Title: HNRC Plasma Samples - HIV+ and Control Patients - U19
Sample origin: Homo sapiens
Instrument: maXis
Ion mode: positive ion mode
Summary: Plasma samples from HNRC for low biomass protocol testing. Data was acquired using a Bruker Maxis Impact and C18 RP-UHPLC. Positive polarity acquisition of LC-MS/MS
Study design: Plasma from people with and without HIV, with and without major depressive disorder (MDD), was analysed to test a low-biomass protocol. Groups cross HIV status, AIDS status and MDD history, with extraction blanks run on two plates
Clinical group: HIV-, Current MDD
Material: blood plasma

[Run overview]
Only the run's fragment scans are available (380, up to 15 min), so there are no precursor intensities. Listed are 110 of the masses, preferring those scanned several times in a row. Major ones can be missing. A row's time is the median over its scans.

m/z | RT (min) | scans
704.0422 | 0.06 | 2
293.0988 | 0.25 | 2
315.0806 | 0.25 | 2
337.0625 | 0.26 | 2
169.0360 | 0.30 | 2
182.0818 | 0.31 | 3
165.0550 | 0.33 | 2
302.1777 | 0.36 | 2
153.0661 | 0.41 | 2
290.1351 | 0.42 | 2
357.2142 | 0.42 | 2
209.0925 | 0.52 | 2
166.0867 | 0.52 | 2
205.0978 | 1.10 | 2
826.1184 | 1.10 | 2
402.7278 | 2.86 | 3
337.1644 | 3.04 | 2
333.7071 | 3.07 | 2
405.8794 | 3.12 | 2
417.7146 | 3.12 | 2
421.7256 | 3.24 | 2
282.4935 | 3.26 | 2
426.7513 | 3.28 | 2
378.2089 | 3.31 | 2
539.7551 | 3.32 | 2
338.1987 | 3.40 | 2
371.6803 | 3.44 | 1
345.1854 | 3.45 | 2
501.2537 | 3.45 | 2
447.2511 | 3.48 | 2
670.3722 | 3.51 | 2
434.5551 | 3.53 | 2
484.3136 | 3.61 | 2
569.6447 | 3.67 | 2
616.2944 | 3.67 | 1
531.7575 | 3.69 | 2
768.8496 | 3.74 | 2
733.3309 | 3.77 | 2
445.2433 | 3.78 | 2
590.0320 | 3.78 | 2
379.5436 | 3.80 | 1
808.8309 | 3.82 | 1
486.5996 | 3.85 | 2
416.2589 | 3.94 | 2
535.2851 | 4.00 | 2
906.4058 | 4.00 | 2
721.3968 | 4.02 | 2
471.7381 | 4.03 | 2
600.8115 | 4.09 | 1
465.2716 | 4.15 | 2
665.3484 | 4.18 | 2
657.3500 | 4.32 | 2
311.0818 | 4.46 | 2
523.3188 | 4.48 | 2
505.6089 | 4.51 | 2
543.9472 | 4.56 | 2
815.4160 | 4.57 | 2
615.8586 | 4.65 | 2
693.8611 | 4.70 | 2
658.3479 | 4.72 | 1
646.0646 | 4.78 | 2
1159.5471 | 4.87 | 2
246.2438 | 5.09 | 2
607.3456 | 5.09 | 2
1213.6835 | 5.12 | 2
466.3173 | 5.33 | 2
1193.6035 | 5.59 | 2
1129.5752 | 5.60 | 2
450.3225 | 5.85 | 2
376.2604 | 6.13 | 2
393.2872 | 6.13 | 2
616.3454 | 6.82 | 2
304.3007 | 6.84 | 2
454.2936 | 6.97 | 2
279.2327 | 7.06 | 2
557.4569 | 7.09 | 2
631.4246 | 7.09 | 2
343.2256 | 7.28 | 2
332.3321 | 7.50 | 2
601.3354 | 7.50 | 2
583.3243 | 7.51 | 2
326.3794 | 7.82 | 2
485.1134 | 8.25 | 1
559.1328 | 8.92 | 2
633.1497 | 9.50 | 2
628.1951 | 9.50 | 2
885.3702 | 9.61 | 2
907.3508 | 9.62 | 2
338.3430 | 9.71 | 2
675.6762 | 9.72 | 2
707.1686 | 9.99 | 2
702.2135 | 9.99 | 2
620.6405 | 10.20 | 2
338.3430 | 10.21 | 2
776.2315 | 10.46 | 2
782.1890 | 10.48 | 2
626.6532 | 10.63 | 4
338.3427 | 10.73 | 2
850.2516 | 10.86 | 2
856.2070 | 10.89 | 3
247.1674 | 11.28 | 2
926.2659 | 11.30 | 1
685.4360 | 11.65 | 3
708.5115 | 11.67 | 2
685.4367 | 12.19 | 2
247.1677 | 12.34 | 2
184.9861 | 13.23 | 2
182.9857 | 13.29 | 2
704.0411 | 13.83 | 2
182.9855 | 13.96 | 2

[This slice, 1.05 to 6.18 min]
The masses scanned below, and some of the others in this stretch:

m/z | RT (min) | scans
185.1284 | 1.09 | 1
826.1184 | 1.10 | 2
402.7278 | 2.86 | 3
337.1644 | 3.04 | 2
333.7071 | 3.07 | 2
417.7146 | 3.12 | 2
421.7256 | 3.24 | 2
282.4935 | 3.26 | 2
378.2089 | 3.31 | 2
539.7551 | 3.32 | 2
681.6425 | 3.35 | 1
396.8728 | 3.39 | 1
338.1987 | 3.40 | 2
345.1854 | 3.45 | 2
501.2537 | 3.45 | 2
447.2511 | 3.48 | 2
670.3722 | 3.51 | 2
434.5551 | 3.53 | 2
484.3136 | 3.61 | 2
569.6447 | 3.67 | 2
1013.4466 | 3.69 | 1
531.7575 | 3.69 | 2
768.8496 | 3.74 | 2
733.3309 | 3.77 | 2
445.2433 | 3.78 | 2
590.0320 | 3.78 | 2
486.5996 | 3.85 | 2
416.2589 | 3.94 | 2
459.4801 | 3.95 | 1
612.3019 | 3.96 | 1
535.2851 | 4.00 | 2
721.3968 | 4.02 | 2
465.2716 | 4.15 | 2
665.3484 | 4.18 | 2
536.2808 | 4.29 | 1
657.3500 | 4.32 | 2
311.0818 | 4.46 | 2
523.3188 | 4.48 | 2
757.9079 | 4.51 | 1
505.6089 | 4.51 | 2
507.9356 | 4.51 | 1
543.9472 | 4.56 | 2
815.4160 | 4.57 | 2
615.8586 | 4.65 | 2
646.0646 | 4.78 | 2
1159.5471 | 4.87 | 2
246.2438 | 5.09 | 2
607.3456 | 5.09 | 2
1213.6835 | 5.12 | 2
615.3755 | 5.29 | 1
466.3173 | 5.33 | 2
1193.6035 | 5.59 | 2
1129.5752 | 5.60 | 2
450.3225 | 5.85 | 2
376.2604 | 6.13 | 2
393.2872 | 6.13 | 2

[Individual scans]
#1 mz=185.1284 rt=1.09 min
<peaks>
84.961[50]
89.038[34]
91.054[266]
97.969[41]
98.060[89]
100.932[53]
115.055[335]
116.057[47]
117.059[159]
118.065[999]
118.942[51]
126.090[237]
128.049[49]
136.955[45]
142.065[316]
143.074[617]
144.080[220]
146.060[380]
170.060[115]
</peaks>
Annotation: Best ion formula, uncertain: C9H17N2O2+. Much of the strong signal is not assigned to this ion.

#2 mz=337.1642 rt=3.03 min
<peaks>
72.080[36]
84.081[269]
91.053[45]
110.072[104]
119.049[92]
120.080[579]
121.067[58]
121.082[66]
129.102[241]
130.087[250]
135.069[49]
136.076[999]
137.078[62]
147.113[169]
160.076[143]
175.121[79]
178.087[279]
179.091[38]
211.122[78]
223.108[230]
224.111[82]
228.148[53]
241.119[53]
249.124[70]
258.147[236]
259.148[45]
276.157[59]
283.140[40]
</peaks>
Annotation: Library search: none. No formula scored well. Small ions: 136.076 C8H10NO+, 130.087 C6H12NO2+, 129.102 C6H13N2O+, 120.080 C8H10N+, 84.081 C5H10N+.

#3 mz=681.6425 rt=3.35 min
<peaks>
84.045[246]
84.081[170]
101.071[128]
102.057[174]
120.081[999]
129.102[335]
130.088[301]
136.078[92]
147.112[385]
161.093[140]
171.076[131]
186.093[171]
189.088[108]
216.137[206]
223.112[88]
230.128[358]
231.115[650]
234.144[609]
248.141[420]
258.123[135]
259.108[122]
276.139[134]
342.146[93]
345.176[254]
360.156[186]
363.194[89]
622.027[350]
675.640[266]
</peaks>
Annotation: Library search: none. No formula scored well. Small ions: 171.076 C7H11N2O3+, 147.112 C6H15N2O2+, 120.081 C8H10N+, 84.081 C5H10N+, 84.045 C4H6NO+.

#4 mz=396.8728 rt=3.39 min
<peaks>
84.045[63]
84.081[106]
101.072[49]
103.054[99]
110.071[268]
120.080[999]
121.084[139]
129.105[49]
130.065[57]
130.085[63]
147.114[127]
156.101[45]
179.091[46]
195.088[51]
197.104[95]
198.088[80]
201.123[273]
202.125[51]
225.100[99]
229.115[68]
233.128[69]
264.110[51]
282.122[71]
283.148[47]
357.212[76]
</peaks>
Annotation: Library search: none. No formula scored well. Small ions: 120.080 C8H10N+, 110.071 C5H8N3+, 103.054 C8H7+, 84.081 C5H10N+, 84.045 C4H6NO+.

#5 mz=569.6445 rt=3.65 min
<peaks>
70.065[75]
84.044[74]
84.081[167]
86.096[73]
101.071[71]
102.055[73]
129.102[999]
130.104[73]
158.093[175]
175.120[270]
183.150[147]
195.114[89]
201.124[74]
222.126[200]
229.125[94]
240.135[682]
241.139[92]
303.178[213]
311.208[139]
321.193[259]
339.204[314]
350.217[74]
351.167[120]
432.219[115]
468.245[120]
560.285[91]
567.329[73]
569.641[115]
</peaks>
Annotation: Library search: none. No formula scored well. Small ions: 129.102 C6H13N2O+, 102.055 C4H8NO2+, 84.081 C5H10N+, 84.044 C4H6NO+, 70.065 C4H8N+.

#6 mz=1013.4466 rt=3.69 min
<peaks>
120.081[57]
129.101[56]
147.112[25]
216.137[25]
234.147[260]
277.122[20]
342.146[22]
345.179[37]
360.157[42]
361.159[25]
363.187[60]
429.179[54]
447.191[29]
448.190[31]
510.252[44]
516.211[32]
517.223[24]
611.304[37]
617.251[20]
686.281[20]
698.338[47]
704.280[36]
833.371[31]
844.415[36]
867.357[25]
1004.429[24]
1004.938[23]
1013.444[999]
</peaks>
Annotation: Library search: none. No formula scored well. Small ions: 147.112 C6H15N2O2+, 120.081 C8H10N+.

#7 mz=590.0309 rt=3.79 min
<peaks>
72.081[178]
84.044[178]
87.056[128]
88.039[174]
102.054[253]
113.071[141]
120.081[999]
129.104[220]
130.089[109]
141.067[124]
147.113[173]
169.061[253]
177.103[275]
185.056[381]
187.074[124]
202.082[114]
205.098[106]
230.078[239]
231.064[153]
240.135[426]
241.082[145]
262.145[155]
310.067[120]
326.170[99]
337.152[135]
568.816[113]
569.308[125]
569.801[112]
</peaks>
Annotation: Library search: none. No formula scored well. Small ions: 169.061 C7H9N2O3+, 120.081 C8H10N+, 102.054 C4H8NO2+, 84.044 C4H6NO+, 72.081 C4H10N+.

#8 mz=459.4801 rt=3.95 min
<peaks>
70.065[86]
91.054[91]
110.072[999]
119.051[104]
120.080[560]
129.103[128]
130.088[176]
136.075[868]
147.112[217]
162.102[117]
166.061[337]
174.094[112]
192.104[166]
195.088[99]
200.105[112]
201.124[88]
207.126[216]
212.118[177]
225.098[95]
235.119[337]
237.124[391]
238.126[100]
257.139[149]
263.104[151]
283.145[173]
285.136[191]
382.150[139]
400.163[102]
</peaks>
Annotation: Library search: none. No formula scored well. Small ions: 162.102 C9H12N3+, 120.080 C8H10N+, 91.054 C7H7+, 70.065 C4H8N+.

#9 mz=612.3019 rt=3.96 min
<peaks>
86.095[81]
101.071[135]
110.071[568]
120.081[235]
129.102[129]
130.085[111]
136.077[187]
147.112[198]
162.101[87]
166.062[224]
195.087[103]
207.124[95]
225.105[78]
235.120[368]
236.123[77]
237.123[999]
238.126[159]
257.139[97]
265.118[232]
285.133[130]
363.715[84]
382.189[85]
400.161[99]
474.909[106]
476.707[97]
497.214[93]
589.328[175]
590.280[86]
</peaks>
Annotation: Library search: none. No formula scored well. Small ions: 147.112 C6H15N2O2+, 120.081 C8H10N+, 110.071 C5H8N3+, 101.071 C4H9N2O+.

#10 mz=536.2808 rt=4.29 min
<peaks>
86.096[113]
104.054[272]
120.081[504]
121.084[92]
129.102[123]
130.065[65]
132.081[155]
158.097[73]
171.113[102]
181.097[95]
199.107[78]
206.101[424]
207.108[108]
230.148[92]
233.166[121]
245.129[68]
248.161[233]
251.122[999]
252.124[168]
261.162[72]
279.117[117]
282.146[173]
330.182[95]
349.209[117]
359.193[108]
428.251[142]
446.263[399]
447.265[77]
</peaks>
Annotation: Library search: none. Candidate ion formulas, none certain: C27H42N3O6S+ 0.20. Small ions: 132.081 C9H10N+, 130.065 C9H8N+, 120.081 C8H10N+.

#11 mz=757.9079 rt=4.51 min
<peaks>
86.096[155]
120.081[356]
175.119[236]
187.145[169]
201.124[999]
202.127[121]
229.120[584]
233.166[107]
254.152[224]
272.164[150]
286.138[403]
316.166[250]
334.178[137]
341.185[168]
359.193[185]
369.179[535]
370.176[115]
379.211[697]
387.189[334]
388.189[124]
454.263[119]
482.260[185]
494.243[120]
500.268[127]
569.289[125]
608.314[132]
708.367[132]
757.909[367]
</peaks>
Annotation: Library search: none. No formula scored well. Small ions: 120.081 C8H10N+, 86.096 C5H12N+.

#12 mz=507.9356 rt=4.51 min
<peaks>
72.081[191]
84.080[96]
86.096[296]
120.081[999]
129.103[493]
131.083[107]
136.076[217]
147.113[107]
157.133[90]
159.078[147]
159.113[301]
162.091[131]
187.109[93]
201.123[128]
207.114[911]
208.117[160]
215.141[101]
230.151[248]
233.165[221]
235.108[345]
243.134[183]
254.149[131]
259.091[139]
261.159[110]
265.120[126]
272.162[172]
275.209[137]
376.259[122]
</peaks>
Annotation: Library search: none. No formula scored well. Small ions: 136.076 C8H10NO+, 129.103 C6H13N2O+, 120.081 C8H10N+, 86.096 C5H12N+, 72.081 C4H10N+.

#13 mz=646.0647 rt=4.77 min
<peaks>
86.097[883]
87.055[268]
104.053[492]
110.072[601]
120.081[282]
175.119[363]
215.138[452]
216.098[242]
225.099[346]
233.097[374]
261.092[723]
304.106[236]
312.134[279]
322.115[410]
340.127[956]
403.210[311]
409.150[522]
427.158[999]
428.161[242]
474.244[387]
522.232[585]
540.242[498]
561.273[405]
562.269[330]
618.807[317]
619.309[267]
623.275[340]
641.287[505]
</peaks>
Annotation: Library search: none. No formula scored well. Small ions: 120.081 C8H10N+, 87.055 C3H7N2O+, 86.097 C5H12N+.

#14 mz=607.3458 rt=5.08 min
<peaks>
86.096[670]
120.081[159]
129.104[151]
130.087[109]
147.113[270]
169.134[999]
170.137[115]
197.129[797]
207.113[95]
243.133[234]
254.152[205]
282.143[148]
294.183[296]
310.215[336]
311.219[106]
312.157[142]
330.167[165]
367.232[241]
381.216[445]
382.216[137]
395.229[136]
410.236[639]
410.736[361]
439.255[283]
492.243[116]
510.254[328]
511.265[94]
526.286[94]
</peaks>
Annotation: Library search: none. No formula scored well. Small ions: 120.081 C8H10N+, 86.096 C5H12N+.

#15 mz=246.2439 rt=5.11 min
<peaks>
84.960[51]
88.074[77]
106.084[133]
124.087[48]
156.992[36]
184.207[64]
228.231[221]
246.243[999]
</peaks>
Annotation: Composition C14H32NO2+; not identified further. A better scan would help confirm this.

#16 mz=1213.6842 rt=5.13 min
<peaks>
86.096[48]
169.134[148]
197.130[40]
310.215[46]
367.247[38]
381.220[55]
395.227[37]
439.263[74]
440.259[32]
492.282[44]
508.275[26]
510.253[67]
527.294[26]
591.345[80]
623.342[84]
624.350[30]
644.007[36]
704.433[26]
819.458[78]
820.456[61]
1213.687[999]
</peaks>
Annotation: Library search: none. No formula scored well. Small ions: 169.134 C9H17N2O+, 86.096 C5H12N+.

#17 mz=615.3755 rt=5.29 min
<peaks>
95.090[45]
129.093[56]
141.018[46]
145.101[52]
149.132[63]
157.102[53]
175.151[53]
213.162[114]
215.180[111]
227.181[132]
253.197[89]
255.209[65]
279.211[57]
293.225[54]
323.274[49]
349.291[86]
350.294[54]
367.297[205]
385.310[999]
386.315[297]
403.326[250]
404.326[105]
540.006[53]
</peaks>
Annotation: Best ion formula, uncertain: C32H55O11+. The call may need more than this one scan.

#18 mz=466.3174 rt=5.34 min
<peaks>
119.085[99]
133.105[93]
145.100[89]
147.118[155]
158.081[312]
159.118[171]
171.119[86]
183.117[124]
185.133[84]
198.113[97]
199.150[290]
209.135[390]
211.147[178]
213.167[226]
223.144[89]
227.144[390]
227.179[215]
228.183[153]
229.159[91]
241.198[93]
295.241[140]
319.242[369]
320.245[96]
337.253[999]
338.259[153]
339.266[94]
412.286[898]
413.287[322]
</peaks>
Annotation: Composition C26H44NO6+; not identified further. A better scan would help confirm this.

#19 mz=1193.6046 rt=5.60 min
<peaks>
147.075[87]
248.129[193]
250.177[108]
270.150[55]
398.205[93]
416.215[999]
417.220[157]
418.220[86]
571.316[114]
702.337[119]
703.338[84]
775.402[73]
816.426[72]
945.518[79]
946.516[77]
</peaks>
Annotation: A weak lead: LPI 18:2, C27H49O12P, [2M+H]+. This ion alone may not settle the call.

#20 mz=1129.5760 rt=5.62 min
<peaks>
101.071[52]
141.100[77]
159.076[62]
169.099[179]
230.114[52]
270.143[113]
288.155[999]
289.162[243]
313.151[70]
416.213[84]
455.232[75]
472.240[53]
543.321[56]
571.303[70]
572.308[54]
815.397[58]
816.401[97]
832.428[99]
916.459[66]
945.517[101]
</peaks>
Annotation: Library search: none. No formula scored well. Small ions: 159.076 C6H11N2O3+, 101.071 C4H9N2O+.

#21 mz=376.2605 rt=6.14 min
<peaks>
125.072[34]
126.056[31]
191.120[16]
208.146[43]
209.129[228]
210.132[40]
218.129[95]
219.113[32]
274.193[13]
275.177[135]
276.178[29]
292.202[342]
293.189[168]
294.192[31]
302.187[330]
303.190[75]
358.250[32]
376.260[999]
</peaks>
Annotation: Likely CC(C)(C)C(=O)Nc1cc(NC(=O)C(C)(C)C)cc(NC(=O)C(C)(C)C)c1 (C21H33N3O3, [M+H]+).
Candidates for C21H33N3O3 [M+H]+, with the chance of each: CC(C)(C)C(=O)Nc1cc(NC(=O)C(C)(C)C)cc(NC(=O)C(C)(C)C)c1 (71%) | something else (29%)

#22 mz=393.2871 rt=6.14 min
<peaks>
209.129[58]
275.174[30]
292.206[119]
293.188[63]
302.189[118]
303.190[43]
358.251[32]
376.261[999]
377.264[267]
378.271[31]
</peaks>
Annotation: Appears at about the same time as scan 21, and together they fit one molecule, C21H33N3O3, as [M+H]+ there and [M+NH4]+ here. [M+NH4]+ of C21H33N3O3; best candidate, uncertain: CC(C)(C)C(=O)Nc1cc(NC(=O)C(C)(C)C)cc(NC(=O)C(C)(C)C)c1.
Candidates for C21H33N3O3 [M+NH4]+, with the chance of each: CC(C)(C)C(=O)Nc1cc(NC(=O)C(C)(C)C)cc(NC(=O)C(C)(C)C)c1 (67%) | N-[3,5-bis(2-methylbutanoylamino)phenyl]-2-methylbutanamide, CCC(C)C(=O)Nc1cc(NC(=O)C(C)CC)cc(NC(=O)C(C)CC)c1 (5%) | something else (28%)

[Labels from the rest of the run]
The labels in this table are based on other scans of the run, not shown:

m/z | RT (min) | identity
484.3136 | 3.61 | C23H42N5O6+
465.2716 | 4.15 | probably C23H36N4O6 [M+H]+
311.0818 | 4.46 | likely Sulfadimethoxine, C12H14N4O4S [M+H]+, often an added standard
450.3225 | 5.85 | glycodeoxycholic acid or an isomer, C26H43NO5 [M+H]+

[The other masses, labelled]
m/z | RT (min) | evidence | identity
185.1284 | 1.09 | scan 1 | tentatively C9H17N2O2+ (the spectrum may be mixed)
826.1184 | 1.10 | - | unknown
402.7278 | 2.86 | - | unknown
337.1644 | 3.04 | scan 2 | unknown
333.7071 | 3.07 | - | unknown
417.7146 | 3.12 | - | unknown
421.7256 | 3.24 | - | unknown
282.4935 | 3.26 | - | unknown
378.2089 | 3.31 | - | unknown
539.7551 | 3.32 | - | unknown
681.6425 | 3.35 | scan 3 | unknown
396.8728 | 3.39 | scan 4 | unknown
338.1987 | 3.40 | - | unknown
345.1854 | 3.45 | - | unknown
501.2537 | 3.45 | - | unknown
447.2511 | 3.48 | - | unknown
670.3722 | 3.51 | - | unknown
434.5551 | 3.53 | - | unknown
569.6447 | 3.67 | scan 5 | unknown
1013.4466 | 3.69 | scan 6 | unknown
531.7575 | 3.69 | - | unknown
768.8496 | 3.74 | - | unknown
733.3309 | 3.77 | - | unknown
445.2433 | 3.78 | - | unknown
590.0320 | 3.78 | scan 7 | unknown
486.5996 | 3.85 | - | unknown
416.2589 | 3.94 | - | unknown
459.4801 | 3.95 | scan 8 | unknown
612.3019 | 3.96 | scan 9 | unknown
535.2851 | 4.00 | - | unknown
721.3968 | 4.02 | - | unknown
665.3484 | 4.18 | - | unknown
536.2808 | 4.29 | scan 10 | unknown
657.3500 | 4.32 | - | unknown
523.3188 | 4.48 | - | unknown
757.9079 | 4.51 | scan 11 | unknown
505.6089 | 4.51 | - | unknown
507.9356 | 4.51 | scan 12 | unknown
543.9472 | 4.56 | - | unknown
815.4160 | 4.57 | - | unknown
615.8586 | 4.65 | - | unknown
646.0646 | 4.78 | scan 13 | unknown
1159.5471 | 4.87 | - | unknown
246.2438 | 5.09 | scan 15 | probably C14H32NO2+
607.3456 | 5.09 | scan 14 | unknown
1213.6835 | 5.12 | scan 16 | unknown
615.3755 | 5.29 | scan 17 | tentatively C32H55O11+
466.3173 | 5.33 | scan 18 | probably C26H44NO6+
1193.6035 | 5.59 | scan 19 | tentatively LPI 18:2, C27H49O12P [2M+H]+
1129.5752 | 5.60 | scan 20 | unknown
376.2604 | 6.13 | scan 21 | likely CC(C)(C)C(=O)Nc1cc(NC(=O)C(C)(C)C)cc(NC(=O)C(C)(C)C)c1, C21H33N3O3 [M+H]+, usually a lab contaminant
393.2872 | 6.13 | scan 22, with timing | probably [M+NH4]+ of the molecule that gives 376.2604 (C21H33N3O3), usually a lab contaminant

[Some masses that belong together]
- At 6.13 min, 2 masses probably come from one molecule, likely CC(C)(C)C(=O)Nc1cc(NC(=O)C(C)(C)C)cc(NC(=O)C(C)(C)C)c1 (C21H33N3O3), usually a lab contaminant: 376.2604 [M+H]+ and 393.2872 [M+NH4]+.